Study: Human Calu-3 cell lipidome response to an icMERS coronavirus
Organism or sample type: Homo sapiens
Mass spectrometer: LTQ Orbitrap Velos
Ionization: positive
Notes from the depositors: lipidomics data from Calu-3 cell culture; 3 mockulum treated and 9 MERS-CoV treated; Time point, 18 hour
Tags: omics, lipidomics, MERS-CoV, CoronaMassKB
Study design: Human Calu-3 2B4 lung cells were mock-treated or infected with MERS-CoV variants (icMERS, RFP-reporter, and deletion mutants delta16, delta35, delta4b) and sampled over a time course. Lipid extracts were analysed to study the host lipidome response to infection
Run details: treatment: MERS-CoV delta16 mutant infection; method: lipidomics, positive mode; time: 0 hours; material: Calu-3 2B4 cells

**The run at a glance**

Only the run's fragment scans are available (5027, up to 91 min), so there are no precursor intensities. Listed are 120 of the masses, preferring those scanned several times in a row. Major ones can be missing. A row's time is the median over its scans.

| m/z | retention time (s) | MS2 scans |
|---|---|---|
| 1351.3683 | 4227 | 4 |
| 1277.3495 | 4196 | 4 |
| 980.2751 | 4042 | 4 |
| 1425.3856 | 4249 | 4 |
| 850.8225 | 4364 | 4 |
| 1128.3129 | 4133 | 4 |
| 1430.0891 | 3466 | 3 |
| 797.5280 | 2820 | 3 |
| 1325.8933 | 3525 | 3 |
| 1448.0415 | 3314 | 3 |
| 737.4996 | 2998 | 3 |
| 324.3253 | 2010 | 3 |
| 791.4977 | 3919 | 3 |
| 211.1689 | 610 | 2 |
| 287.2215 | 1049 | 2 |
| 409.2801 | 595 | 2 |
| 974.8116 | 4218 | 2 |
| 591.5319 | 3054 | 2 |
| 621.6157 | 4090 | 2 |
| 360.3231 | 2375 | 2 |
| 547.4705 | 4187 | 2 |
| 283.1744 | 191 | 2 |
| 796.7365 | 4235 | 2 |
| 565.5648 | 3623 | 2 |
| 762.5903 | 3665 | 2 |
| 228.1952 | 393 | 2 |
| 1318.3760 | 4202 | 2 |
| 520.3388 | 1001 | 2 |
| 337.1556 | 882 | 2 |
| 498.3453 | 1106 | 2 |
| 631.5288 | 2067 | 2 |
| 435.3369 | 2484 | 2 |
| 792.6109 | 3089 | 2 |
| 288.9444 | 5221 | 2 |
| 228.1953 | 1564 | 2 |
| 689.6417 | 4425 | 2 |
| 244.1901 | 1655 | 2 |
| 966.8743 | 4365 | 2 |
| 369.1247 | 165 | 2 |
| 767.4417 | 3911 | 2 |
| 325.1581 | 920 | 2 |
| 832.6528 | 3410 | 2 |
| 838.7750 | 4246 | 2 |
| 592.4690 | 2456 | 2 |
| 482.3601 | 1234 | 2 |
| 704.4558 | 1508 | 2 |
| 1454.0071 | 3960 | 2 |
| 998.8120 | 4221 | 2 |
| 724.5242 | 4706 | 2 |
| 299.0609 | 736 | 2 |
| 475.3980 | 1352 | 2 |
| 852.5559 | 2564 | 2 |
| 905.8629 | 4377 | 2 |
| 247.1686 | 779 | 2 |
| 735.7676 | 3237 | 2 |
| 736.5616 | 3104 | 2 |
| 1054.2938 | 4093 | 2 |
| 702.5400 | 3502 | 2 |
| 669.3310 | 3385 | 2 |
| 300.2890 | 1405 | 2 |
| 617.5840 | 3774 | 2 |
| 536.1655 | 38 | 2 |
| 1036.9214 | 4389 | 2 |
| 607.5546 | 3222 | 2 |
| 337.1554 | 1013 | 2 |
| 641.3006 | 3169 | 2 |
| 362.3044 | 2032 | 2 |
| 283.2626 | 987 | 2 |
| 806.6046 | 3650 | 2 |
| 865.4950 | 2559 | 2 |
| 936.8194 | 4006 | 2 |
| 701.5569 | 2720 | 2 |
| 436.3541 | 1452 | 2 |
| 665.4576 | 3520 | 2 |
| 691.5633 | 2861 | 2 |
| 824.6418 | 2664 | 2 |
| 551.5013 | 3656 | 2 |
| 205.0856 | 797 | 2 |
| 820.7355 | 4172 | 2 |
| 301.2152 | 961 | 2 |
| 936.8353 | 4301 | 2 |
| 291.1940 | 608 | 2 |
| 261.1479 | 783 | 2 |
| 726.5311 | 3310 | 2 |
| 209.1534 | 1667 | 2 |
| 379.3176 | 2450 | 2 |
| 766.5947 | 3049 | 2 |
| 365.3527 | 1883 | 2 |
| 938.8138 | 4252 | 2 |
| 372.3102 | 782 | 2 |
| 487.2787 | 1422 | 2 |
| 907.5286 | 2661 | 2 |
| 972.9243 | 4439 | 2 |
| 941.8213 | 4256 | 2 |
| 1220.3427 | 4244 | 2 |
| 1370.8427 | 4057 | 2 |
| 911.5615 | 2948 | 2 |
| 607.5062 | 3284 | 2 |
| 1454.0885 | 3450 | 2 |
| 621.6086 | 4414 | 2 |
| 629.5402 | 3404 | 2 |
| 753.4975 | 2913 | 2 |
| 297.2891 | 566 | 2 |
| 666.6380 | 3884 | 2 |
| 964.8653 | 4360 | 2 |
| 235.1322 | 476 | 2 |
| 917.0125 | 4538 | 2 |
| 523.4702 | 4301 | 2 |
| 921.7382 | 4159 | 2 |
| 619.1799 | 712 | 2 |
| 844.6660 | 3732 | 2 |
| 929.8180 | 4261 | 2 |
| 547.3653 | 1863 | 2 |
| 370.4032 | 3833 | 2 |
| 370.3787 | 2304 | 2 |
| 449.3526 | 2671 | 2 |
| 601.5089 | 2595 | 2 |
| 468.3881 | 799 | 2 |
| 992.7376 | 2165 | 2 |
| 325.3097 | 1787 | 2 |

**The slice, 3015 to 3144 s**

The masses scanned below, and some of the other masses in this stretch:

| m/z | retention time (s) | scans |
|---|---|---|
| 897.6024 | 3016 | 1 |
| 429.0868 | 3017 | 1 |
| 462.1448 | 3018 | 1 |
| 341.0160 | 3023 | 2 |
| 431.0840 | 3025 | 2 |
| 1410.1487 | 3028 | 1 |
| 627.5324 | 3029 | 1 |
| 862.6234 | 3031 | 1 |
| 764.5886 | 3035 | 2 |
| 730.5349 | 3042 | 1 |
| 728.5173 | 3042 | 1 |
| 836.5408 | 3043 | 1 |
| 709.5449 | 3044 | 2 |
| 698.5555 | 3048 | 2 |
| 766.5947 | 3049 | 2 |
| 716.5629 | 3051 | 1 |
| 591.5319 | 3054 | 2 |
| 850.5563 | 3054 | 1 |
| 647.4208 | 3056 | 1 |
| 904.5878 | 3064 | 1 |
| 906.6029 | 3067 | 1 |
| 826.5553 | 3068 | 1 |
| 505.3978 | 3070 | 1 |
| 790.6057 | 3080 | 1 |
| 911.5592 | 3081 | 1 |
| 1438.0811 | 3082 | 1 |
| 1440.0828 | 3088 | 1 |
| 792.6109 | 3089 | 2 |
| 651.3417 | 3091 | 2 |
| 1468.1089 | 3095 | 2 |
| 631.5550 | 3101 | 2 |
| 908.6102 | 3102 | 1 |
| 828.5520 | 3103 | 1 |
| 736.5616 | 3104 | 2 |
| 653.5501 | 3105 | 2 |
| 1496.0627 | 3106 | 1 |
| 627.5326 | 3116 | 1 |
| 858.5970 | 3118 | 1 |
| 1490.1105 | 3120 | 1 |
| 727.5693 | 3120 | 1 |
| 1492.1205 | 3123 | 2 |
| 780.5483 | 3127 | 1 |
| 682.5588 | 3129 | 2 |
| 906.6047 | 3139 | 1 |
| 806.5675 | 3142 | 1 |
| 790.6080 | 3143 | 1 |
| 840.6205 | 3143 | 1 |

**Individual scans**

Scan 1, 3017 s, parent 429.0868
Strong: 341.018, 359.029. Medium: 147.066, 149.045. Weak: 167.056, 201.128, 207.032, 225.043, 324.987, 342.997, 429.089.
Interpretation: Likely siloxane background ion.

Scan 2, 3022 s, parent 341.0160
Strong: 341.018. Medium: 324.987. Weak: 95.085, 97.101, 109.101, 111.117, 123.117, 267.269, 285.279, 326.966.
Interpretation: Tentative formulas, best first: C18H14BrO2+ 0.16. Small ions: 123.117 C9H15+, 111.117 C8H15+, 109.101 C8H13+, 97.101 C7H13+, 95.085 C7H11+.

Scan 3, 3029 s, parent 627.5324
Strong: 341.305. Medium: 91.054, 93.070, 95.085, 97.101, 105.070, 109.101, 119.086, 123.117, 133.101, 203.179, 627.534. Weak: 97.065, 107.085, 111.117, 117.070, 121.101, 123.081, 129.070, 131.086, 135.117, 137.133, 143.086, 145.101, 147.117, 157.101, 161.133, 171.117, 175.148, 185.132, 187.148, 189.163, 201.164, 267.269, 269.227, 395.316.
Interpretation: Tentative composition C41H71O4+.
Fragment ions:
627.534 C41H71O4+ (precursor)
395.316 C24H43O4+
341.305 C21H41O3+
269.227 C20H29+
267.269 C18H35O+
203.179 C15H23+
185.132 C14H17+
171.117 C13H15+
161.133 C12H17+
157.101 C12H13+
147.117 C11H15+
145.101 C11H13+
137.133 C10H17+
133.101 C10H13+
131.086 C10H11+
123.117 C9H15+
121.101 C9H13+
119.086 C9H11+
117.070 C9H9+
111.117 C8H15+
109.101 C8H13+
107.085 C8H11+
105.070 C8H9+
97.101 C7H13+
95.085 C7H11+
93.070 C7H9+
91.054 C7H7+

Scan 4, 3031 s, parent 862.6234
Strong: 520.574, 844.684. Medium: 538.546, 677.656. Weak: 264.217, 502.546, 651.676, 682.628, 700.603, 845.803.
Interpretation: The ion is C46H88NO13+. A better scan would help confirm this. Much of the strong signal is not assigned to this ion.

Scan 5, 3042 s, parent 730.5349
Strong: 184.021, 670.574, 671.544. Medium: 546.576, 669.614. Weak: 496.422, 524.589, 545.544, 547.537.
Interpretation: Tentative composition C40H77NO8P+. A better scan would help confirm this.

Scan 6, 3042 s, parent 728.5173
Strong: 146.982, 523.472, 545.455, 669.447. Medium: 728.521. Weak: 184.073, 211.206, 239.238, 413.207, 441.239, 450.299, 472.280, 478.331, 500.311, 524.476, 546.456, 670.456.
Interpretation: C38H76NNaO8P+; most likely C38H76NO8P as [M+Na]+. No structure assigned.
Fragment ions:
728.521 C38H76NNaO8P+ (precursor)
669.447 C35H67NaO8P+ (C3H9N lost)
146.982 C2H5NaO4P+

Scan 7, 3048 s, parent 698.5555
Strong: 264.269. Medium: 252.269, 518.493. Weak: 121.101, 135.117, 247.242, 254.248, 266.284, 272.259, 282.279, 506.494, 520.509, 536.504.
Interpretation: Lipid: HexCer 18:1;O2/16:1 (C40H75NO8, [M+H]+).
Fragment ions:
520.509 C34H66NO2+
518.493 C34H64NO2+
506.494 C33H64NO2+
282.279 C18H36NO+
264.269 C18H34N+
252.269 C17H34N+

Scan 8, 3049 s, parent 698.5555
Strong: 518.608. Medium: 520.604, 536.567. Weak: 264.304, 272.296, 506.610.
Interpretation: Likely inorganic or metal-containing ion.

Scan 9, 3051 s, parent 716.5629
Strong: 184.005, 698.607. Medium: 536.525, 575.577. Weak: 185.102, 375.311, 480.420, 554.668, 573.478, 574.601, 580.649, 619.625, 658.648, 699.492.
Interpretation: Tentative composition C40H78NO9+. A better scan would help confirm this. Much of the strong signal is not assigned to this ion.

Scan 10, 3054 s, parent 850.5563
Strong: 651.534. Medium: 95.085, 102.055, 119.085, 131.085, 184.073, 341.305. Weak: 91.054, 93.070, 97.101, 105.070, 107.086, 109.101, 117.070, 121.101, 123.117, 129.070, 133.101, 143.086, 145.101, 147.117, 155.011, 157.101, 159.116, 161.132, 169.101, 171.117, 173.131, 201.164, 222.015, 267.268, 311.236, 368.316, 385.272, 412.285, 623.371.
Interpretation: The ion is C47H81NO10P+.

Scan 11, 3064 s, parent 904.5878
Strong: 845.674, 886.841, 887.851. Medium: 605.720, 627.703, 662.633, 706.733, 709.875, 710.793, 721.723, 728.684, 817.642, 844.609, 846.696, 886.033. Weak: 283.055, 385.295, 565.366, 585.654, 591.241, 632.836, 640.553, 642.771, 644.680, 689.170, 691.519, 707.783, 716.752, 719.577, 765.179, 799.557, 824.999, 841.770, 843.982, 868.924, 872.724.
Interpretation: Tentative composition C47H87NO13P+. Much of the strong signal is not assigned to this ion.

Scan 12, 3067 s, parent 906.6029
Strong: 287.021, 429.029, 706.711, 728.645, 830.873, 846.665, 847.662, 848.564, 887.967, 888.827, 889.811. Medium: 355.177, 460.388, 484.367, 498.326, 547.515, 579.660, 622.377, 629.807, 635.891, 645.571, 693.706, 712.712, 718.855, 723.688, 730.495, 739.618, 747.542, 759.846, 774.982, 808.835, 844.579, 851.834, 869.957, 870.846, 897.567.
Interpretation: Tentative composition C47H89NO13P+. A better scan would help confirm this. Much of the strong signal is not assigned to this ion.

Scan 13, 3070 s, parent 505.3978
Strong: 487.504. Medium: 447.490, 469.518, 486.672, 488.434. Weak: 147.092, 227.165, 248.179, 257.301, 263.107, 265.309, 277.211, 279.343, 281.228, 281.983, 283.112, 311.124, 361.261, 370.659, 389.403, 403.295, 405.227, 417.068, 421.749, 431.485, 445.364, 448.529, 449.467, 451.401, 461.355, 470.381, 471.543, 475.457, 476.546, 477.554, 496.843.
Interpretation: The ion is C30H53N2O4+. A better scan would help confirm this. Much of the strong signal is not assigned to this ion.

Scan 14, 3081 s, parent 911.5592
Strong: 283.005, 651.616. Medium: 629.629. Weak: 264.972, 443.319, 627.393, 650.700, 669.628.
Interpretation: The ion is C47H85NaO13P+. A better scan would help confirm this.

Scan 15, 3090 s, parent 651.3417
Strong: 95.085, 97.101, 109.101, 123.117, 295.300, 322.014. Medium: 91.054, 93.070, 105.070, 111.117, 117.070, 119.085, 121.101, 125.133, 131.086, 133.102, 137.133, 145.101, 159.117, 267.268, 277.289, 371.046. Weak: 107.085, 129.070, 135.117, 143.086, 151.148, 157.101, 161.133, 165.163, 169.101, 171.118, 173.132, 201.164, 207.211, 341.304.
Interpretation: Tentative formulas, best first: C40H47N2O6+ 0.15. Small ions: 173.132 C13H17+, 171.118 C13H15+, 169.101 C13H13+, 161.133 C12H17+, 159.117 C12H15+, 157.101 C12H13+, 151.148 C11H19+, 145.101 C11H13+, 143.086 C11H11+, 137.133 C10H17+, 135.117 C10H15+, 133.102 C10H13+, 131.086 C10H11+, 129.070 C10H9+, 125.133 C9H17+, 123.117 C9H15+, 121.101 C9H13+, 119.085 C9H11+, 117.070 C9H9+, 111.117 C8H15+, 109.101 C8H13+, 107.085 C8H11+, 105.070 C8H9+, 97.101 C7H13+, 95.085 C7H11+, 93.070 C7H9+, 91.054 C7H7+. Possible markers: 91.054 (benzyl or tropylium).

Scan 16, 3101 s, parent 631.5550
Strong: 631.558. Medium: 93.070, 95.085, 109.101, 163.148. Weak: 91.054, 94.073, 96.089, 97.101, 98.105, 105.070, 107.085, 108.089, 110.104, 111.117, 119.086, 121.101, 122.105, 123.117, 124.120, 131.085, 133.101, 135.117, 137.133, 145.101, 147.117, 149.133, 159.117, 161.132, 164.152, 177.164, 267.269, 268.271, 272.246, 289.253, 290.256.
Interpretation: Tentative formulas, best first: C43H71N2O+ 0.12. Small ions: 163.148 C12H19+, 161.132 C12H17+, 159.117 C12H15+, 149.133 C11H17+, 147.117 C11H15+, 145.101 C11H13+, 137.133 C10H17+, 135.117 C10H15+, 133.101 C10H13+, 131.085 C10H11+, 123.117 C9H15+, 121.101 C9H13+, 119.086 C9H11+, 111.117 C8H15+, 109.101 C8H13+, 107.085 C8H11+, 105.070 C8H9+, 97.101 C7H13+, 95.085 C7H11+, 93.070 C7H9+, 91.054 C7H7+. Possible markers: 91.054 (benzyl or tropylium).

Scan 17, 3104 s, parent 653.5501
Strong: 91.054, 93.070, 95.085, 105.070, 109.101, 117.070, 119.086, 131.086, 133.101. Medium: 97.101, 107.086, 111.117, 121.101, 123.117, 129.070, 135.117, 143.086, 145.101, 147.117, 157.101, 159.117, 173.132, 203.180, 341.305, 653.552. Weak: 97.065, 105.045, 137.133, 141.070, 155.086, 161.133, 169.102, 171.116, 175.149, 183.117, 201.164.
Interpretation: The ion is C43H73O4+.
Fragment ions:
653.552 C43H73O4+ (precursor)
341.305 C21H41O3+
203.180 C15H23+
201.164 C15H21+
183.117 C14H15+
175.149 C13H19+
173.132 C13H17+
171.116 C13H15+
169.102 C13H13+
161.133 C12H17+
159.117 C12H15+
157.101 C12H13+
155.086 C12H11+
147.117 C11H15+
145.101 C11H13+
143.086 C11H11+
141.070 C11H9+
137.133 C10H17+
135.117 C10H15+
133.101 C10H13+
131.086 C10H11+
129.070 C10H9+
123.117 C9H15+
121.101 C9H13+
119.086 C9H11+
117.070 C9H9+
111.117 C8H15+
109.101 C8H13+
107.086 C8H11+
105.070 C8H9+
97.101 C7H13+
97.065 C6H9O+
95.085 C7H11+
93.070 C7H9+
91.054 C7H7+

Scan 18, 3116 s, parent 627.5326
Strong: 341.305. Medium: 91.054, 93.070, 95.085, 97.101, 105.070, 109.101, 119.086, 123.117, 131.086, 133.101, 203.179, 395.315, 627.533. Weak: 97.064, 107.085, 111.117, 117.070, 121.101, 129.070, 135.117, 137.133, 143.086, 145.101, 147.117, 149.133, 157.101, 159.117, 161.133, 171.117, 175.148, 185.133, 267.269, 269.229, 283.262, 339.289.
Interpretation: Tentative composition C41H71O4+.
Fragment ions:
627.533 C41H71O4+ (precursor)
395.315 C24H43O4+
341.305 C21H41O3+
283.262 C18H35O2+
267.269 C18H35O+
203.179 C15H23+
175.148 C13H19+
171.117 C13H15+
161.133 C12H17+
157.101 C12H13+
147.117 C11H15+
145.101 C11H13+
143.086 C11H11+
137.133 C10H17+
135.117 C10H15+
133.101 C10H13+
131.086 C10H11+
123.117 C9H15+
121.101 C9H13+
119.086 C9H11+
117.070 C9H9+
111.117 C8H15+
109.101 C8H13+
107.085 C8H11+
105.070 C8H9+
97.101 C7H13+
97.064 C6H9O+
95.085 C7H11+
93.070 C7H9+
91.054 C7H7+

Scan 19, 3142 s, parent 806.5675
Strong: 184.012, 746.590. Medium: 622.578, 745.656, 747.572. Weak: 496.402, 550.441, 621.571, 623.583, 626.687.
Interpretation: Tentative composition C46H81NO8P+. A better scan would help confirm this.

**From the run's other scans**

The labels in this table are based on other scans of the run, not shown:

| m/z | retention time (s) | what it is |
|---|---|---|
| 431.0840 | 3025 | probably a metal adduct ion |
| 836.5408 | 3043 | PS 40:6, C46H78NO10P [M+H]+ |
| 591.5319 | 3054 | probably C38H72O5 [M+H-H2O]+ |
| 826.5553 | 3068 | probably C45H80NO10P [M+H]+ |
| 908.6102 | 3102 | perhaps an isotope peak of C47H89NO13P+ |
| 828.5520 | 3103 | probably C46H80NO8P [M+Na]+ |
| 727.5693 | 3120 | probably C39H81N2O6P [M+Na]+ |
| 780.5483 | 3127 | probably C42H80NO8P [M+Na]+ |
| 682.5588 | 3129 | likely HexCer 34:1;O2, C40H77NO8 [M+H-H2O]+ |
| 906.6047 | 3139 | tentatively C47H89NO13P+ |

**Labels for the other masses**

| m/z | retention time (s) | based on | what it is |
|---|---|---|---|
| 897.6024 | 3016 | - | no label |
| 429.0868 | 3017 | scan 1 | probably a siloxane background ion |
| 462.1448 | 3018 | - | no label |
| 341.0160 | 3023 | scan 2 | no label |
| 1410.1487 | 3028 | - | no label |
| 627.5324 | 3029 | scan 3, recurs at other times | tentatively C41H71O4+ (perhaps background, or a peak's tail) |
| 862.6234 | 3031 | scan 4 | probably C46H88NO13+ (the spectrum may be mixed) |
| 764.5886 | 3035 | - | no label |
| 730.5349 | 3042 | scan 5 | tentatively C40H77NO8P+ |
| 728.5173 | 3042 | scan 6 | probably C38H76NO8P [M+Na]+ |
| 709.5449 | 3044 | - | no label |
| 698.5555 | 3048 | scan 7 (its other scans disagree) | HexCer 18:1;O2/16:1, C40H75NO8 [M+H]+ |
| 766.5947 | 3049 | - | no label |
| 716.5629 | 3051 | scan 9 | tentatively C40H78NO9+ (the spectrum may be mixed) |
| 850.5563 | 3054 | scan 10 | probably C47H81NO10P+ |
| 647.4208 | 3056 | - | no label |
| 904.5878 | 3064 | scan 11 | tentatively C47H87NO13P+ (the spectrum may be mixed) |
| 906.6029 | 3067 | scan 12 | tentatively C47H89NO13P+ (the spectrum may be mixed) |
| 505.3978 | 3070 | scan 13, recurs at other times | probably C30H53N2O4+ (the spectrum may be mixed) (perhaps background, or a peak's tail) |
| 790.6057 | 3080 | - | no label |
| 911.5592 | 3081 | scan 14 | probably C47H85NaO13P+ |
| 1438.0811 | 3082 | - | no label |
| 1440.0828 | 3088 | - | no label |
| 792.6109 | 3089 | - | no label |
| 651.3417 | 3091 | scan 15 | no label |
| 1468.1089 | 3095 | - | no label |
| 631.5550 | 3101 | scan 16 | no label |
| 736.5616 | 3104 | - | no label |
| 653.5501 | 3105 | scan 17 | C43H73O4+ |
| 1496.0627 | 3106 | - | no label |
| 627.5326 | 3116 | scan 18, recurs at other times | tentatively C41H71O4+ (perhaps background, or a peak's tail) |
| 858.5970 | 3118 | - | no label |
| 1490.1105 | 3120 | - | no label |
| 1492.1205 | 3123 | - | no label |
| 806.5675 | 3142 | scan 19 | tentatively C46H81NO8P+ |
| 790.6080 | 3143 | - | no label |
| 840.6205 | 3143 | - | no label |